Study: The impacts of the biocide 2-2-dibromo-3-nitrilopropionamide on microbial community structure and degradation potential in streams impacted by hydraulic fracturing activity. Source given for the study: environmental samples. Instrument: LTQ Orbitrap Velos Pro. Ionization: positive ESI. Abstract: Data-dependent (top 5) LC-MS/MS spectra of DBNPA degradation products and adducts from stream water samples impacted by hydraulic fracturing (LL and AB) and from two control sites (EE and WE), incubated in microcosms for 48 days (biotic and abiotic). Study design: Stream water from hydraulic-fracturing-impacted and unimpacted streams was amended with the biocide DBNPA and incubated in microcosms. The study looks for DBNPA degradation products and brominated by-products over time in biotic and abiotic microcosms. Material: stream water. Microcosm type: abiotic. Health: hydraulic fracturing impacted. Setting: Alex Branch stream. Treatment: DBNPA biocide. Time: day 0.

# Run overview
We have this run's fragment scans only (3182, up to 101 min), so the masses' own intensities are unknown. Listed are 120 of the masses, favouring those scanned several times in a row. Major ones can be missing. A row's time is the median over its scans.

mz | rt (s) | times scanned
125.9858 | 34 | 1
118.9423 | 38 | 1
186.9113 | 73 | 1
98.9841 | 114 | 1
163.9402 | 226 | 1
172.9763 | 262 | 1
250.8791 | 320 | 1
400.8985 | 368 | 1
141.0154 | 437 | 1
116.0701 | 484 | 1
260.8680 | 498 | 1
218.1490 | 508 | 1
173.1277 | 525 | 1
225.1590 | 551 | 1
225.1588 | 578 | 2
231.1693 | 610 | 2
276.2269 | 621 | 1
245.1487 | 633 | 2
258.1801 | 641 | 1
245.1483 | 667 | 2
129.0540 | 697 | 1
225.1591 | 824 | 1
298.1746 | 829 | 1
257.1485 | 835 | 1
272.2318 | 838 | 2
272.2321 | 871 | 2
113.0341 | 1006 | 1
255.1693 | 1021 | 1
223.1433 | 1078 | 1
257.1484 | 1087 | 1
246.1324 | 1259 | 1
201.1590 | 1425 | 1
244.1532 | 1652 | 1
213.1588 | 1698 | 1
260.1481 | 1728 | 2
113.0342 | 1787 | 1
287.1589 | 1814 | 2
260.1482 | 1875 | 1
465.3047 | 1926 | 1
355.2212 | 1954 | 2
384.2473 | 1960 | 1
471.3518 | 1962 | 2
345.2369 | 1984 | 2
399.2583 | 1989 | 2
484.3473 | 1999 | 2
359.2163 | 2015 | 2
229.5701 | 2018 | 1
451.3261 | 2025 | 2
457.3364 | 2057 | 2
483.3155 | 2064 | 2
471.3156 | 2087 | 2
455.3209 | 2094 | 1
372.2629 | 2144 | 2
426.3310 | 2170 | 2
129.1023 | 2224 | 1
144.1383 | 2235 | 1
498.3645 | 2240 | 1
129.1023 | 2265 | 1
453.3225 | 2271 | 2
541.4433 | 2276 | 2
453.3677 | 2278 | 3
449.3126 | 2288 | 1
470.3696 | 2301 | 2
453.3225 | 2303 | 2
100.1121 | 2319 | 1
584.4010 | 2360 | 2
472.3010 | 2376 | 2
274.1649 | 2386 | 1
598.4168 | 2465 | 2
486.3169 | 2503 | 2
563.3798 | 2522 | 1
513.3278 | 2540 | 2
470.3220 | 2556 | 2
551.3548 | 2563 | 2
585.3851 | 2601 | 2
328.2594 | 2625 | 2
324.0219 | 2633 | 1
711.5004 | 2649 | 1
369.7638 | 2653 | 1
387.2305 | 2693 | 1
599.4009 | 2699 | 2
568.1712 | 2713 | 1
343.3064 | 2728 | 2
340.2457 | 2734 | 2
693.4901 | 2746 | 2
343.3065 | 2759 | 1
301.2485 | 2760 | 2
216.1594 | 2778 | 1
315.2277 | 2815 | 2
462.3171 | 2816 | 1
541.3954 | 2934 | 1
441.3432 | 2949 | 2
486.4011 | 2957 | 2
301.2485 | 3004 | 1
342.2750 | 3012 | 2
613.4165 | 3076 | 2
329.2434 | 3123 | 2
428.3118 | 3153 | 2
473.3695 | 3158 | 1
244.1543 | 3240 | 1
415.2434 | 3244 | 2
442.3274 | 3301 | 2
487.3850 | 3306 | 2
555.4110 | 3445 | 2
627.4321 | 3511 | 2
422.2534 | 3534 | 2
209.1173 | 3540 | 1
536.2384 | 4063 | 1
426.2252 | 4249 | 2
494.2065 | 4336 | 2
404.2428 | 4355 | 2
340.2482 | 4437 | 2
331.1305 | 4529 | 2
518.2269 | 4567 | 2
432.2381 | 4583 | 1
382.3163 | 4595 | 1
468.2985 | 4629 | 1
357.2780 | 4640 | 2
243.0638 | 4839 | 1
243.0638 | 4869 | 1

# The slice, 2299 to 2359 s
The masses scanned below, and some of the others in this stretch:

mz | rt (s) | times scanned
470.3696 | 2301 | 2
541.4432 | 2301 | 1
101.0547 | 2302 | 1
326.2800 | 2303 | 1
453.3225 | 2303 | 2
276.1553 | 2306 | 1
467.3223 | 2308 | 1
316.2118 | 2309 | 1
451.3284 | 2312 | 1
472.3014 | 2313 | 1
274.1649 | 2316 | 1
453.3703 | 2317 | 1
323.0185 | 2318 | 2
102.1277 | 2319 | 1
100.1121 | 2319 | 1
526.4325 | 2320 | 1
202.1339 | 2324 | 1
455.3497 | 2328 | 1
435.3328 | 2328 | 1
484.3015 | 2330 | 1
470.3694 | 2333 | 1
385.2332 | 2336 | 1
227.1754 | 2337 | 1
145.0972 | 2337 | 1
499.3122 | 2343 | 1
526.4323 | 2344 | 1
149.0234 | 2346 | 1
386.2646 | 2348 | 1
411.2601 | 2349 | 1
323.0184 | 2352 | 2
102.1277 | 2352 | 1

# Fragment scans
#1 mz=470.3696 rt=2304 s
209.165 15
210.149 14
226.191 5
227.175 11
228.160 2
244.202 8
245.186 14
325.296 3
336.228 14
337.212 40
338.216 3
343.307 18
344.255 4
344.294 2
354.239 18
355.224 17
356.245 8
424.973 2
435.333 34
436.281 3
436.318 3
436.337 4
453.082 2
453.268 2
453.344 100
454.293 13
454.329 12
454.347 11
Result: C24H48N5O4+; most likely C24H47N5O4 as [M+H]+. No structure assigned.
Fragment ions: 209.165 C12H21N2O+ | 210.149 C12H20NO2+ | 226.191 C12H24N3O+ | 227.175 C12H23N2O2+ | 244.202 C12H26N3O2+ | 245.186 C12H25N2O3+ | 336.228 C20H32O4+• | 343.307 C18H39N4O2+ | 354.239 C18H32N3O4+ | 435.333 C24H43N4O3+ | 453.344 C24H45N4O4+

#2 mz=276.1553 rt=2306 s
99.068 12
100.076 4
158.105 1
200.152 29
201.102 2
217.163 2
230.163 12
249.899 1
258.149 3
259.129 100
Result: Formula C11H21N3O5 ([M+H]+), rings plus double bonds: 3. No structure assigned.
Fragment ions: 100.076 C5H10NO+ | 259.129 C11H19N2O5+

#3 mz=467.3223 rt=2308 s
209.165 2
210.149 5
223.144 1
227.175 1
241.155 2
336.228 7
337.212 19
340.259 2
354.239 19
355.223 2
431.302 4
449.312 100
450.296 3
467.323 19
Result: Ion formula C24H43N4O5+; adduct and structure open.
Fragment ions: 210.149 C12H20NO2+ | 336.228 C18H30N3O3+ | 337.212 C18H29N2O4+ | 354.239 C18H32N3O4+ | 449.312 C24H41N4O4+ | 467.323 precursor

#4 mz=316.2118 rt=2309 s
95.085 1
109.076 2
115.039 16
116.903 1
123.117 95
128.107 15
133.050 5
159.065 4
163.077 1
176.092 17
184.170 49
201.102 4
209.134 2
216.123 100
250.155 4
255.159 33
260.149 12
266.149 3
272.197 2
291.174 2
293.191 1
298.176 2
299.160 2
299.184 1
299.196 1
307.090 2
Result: C16H30NO5+; most likely C16H29NO5 as [M+H]+. No structure assigned. Class: Fatty Acyls.
Candidates for C16H29NO5 [M+H]+, with the chance of each: COC(=O)CCC(=O)OCCN1C(C)(C)CC(O)CC1(C)C, p=0.44 | C=C(CC(=O)OC)OOCCN1C(C)(C)CC(O)CC1(C)C, p=0.12 | COC(=O)CCC(=O)OCCN1C(C)(C)CCC(O)C1(C)C, p=0.04 | none of these, p=0.40
Fragment ions: 115.039 C5H7O3+ | 123.117 C9H15+ | 128.107 C7H14NO+ | 133.050 C5H9O4+ | 176.092 C7H14NO4+ | 184.170 C11H22NO+ | 216.123 C10H18NO4+ | 255.159 C14H23O4+ | 260.149 C12H22NO5+

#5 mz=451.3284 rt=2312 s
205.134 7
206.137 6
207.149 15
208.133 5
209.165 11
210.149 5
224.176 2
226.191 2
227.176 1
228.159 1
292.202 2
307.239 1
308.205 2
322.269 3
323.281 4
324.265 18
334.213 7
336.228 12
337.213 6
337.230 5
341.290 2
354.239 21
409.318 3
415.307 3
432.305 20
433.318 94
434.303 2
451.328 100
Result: Ion formula probably C24H43N4O4+.
Candidates for C24H42N4O4 [M+H]+, with the chance of each: O=C1CCCCC(=O)NCCCCCCNC(=O)CCCCC(=O)NCCCCC=CN1 (in silico), p=0.12 | none of these, p=0.88
Fragment ions: 205.134 C12H17N2O+ | 207.149 C12H19N2O+ | 208.133 C12H18NO2+ | 209.165 C12H21N2O+ | 210.149 C12H20NO2+ | 324.265 C18H34N3O2+ | 334.213 C18H28N3O3+ | 336.228 C18H30N3O3+ | 337.213 C18H29N2O4+ | 354.239 C18H32N3O4+ | 433.318 C24H41N4O3+ | 451.328 precursor

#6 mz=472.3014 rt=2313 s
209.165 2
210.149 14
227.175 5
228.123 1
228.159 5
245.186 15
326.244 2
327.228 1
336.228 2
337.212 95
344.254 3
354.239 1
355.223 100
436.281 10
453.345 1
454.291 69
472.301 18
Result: Tentative formulas, best first: C23H42N3O7+ 0.60. Top candidate: [M+H]+ of C23H41N3O7. Assuming C23H42N3O7+: assigned product ions: 454.291 C23H40N3O6+, 436.281 C23H38N3O5+, 355.223 C18H31N2O5+, 337.212 C18H29N2O4+, 245.186 C12H25N2O3+, 228.159 C12H22NO3+, 227.175 C12H23N2O2+, 210.149 C12H20NO2+. Mass differences fit H2O to 454.291, 2 H2O to 436.281.

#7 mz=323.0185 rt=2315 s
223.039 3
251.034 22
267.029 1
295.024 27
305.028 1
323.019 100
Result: Tentative formulas, best first: C9H13N2O7P2+ 0.24; C12H12NaO7S+ 0.11. Mass differences fit CO to 295.024.

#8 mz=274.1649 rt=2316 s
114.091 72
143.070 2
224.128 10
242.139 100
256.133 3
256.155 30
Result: C13H24NO5+; most likely C13H23NO5 as [M+H]+. No structure assigned.
Candidates for C13H23NO5 [M+H]+, with the chance of each: O=C(O)CCCCCNC(=O)CCCCCC(=O)O (in silico), p=0.11 | 6-[(6-methoxy-6-oxohexyl)amino]-6-oxohexanoic acid, COC(=O)CCCCCNC(=O)CCCCC(=O)O, p=0.10 | none of these, p=0.79
Fragment ions: 114.091 C6H12NO+ | 224.128 C12H18NO3+ | 242.139 C12H20NO4+ | 256.155 C13H22NO4+

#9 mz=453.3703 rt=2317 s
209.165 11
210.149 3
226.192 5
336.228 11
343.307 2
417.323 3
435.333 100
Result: Tentative formulas, best first: C26H49N2O4+ 0.12.

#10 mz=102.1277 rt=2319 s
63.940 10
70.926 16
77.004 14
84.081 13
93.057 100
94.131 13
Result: Ion formula C6H16N+; adduct and structure open. Much of the strong signal is not assigned to this ion.

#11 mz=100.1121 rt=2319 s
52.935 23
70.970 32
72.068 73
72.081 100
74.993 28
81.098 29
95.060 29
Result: C6H14N+; most likely C6H13N as [M+H]+. No structure assigned. Much of the strong signal is not assigned to this ion.

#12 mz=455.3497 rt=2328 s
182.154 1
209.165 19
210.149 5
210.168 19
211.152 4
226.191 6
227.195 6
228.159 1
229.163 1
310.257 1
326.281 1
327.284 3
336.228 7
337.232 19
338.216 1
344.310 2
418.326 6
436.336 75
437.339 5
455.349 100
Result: Ion formula C24H45N4O4+; adduct and structure open. What was isolated is the M+2 isotope of that ion.

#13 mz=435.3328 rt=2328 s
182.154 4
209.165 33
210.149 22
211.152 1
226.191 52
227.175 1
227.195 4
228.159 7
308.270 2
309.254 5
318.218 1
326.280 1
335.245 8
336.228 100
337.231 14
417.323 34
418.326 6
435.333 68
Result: Ion formula C24H43N4O3+; adduct and structure open. This ion alone may not settle the call.
Fragment ions: 209.165 C12H21N2O+ | 210.149 C12H20NO2+ | 226.191 C12H24N3O+ | 228.159 C12H22NO3+ | 309.254 C18H33N2O2+ | 335.245 C18H31N4O2+ | 336.228 C18H30N3O3+ | 417.323 C24H41N4O2+ | 435.333 precursor

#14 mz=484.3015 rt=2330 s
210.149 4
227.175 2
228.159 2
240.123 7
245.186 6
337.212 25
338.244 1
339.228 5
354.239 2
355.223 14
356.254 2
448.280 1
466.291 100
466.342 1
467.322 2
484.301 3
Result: Ion formula probably C24H42N3O7+.
Fragment ions: 240.123 C12H18NO4+ | 245.186 C12H25N2O3+ | 337.212 C18H29N2O4+ | 339.228 C18H31N2O4+ | 355.223 C18H31N2O5+ | 466.291 C24H40N3O6+ | 484.301 precursor

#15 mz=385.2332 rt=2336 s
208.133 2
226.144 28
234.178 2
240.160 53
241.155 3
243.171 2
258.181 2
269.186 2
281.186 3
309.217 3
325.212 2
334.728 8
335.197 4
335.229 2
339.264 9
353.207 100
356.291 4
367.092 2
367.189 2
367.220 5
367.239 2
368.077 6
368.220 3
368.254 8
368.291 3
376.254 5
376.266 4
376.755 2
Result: C19H33N2O6+; most likely C19H32N2O6 as [M+H]+. No structure assigned.
Fragment ions: 226.144 C12H20NO3+ | 240.160 C13H22NO3+ | 335.197 C18H27N2O4+ | 353.207 C18H29N2O5+

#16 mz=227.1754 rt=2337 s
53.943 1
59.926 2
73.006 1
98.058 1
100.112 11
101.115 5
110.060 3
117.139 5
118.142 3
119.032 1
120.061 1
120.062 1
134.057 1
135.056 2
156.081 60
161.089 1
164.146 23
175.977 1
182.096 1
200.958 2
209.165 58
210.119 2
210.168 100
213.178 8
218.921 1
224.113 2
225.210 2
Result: Ion formula probably C12H23N2O2+. The call may need more than this one scan. Much of the strong signal is not assigned to this ion.

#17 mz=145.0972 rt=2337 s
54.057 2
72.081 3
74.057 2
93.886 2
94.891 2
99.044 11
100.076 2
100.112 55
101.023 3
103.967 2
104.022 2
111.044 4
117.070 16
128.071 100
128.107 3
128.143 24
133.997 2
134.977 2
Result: Tentatively Adipamide, NC(=O)CCCCC(N)=O (C6H12N2O2, [M+H]+).
Candidates for C6H12N2O2 [M+H]+, with the chance of each: Adipamide, NC(=O)CCCCC(N)=O, p=0.64 | none of these, p=0.36
Fragment ions: 99.044 C5H7O2+ | 128.071 C6H10NO2+

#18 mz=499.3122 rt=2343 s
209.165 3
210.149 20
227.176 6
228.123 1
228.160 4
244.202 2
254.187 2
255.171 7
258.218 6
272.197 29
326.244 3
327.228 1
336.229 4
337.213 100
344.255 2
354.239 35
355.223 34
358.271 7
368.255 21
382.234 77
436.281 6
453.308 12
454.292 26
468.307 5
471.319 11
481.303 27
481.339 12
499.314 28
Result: Tentative formulas, best first: C24H43N4O7+ 0.44; C22H48N2O8P+ 0.08. Mass differences fit H2O to 481.303, CO to 471.319, CH3NO to 454.292, CH2O2 to 453.308.

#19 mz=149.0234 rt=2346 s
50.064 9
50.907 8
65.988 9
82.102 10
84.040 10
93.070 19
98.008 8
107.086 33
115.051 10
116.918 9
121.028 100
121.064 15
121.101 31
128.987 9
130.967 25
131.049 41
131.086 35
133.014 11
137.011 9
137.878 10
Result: Ion formula probably C8H5O3+. Much of the strong signal is not assigned to this ion.

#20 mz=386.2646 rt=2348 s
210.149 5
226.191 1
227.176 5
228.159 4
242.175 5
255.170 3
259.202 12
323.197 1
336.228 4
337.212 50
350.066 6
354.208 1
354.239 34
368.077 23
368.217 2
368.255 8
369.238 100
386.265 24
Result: C19H36N3O5+; most likely C19H35N3O5 as [M+H]+. No structure assigned.
Fragment ions: 210.149 C12H20NO2+ | 227.176 C12H23N2O2+ | 228.159 C12H22NO3+ | 242.175 C13H24NO3+ | 259.202 C13H27N2O3+ | 337.212 C18H29N2O4+ | 354.239 C18H32N3O4+ | 368.255 C19H34N3O4+ | 369.238 C19H33N2O5+ | 386.265 precursor

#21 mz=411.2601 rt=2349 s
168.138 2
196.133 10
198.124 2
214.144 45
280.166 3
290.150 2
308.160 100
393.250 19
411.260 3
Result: Ion formula probably C20H35N4O5+.
Fragment ions: 196.133 C11H18NO2+ | 214.144 C11H20NO3+ | 308.160 C15H22N3O4+ | 393.250 C20H33N4O4+ | 411.260 precursor

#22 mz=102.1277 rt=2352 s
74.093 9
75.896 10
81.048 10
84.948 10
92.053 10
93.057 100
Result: Ion formula C6H16N+; adduct and structure open. Much of the strong signal is not assigned to this ion.

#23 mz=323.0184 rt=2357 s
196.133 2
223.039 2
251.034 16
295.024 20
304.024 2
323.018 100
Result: Tentative formulas, best first: C9H13N2O7P2+ 0.33; C12H12NaO7S+ 0.09. Mass differences fit CO to 295.024.

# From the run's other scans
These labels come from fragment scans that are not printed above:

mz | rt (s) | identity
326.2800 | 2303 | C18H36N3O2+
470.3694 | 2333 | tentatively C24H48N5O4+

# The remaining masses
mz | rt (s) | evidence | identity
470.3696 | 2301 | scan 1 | probably C24H47N5O4 [M+H]+
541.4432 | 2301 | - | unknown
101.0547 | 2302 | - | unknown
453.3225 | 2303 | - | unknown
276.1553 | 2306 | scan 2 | probably C11H21N3O5 [M+H]+
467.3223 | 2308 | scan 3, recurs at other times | C24H43N4O5+ (perhaps background, or a peak's tail)
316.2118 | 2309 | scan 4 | probably C16H29NO5 [M+H]+
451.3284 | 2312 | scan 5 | tentatively C24H43N4O4+
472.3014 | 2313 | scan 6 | unknown
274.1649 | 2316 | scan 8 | probably C13H23NO5 [M+H]+
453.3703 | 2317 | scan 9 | unknown
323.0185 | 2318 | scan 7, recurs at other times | unknown (perhaps background, or a peak's tail)
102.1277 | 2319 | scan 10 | probably C6H16N+ (the spectrum may be mixed)
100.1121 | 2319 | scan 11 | probably C6H13N [M+H]+ (the spectrum may be mixed)
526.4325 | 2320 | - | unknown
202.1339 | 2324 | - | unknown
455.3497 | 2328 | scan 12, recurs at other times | perhaps an isotope peak of C24H45N4O4+ (perhaps background, or a peak's tail)
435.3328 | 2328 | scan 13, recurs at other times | probably C24H43N4O3+ (perhaps background, or a peak's tail)
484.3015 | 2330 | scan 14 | tentatively C24H42N3O7+
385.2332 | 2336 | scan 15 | probably C19H32N2O6 [M+H]+
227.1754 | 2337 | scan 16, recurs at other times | tentatively C12H23N2O2+ (the spectrum may be mixed) (perhaps background, or a peak's tail)
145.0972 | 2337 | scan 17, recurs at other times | tentatively Adipamide, C6H12N2O2 [M+H]+ (perhaps background, or a peak's tail)
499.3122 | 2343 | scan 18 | unknown
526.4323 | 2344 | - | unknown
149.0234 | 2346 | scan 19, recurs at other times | tentatively C8H5O3+ (the spectrum may be mixed) (perhaps background, or a peak's tail)
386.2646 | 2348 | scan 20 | probably C19H35N3O5 [M+H]+
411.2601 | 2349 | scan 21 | tentatively C20H35N4O5+
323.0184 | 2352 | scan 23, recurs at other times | unknown (perhaps background, or a peak's tail)
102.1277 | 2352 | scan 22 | probably C6H16N+ (the spectrum may be mixed)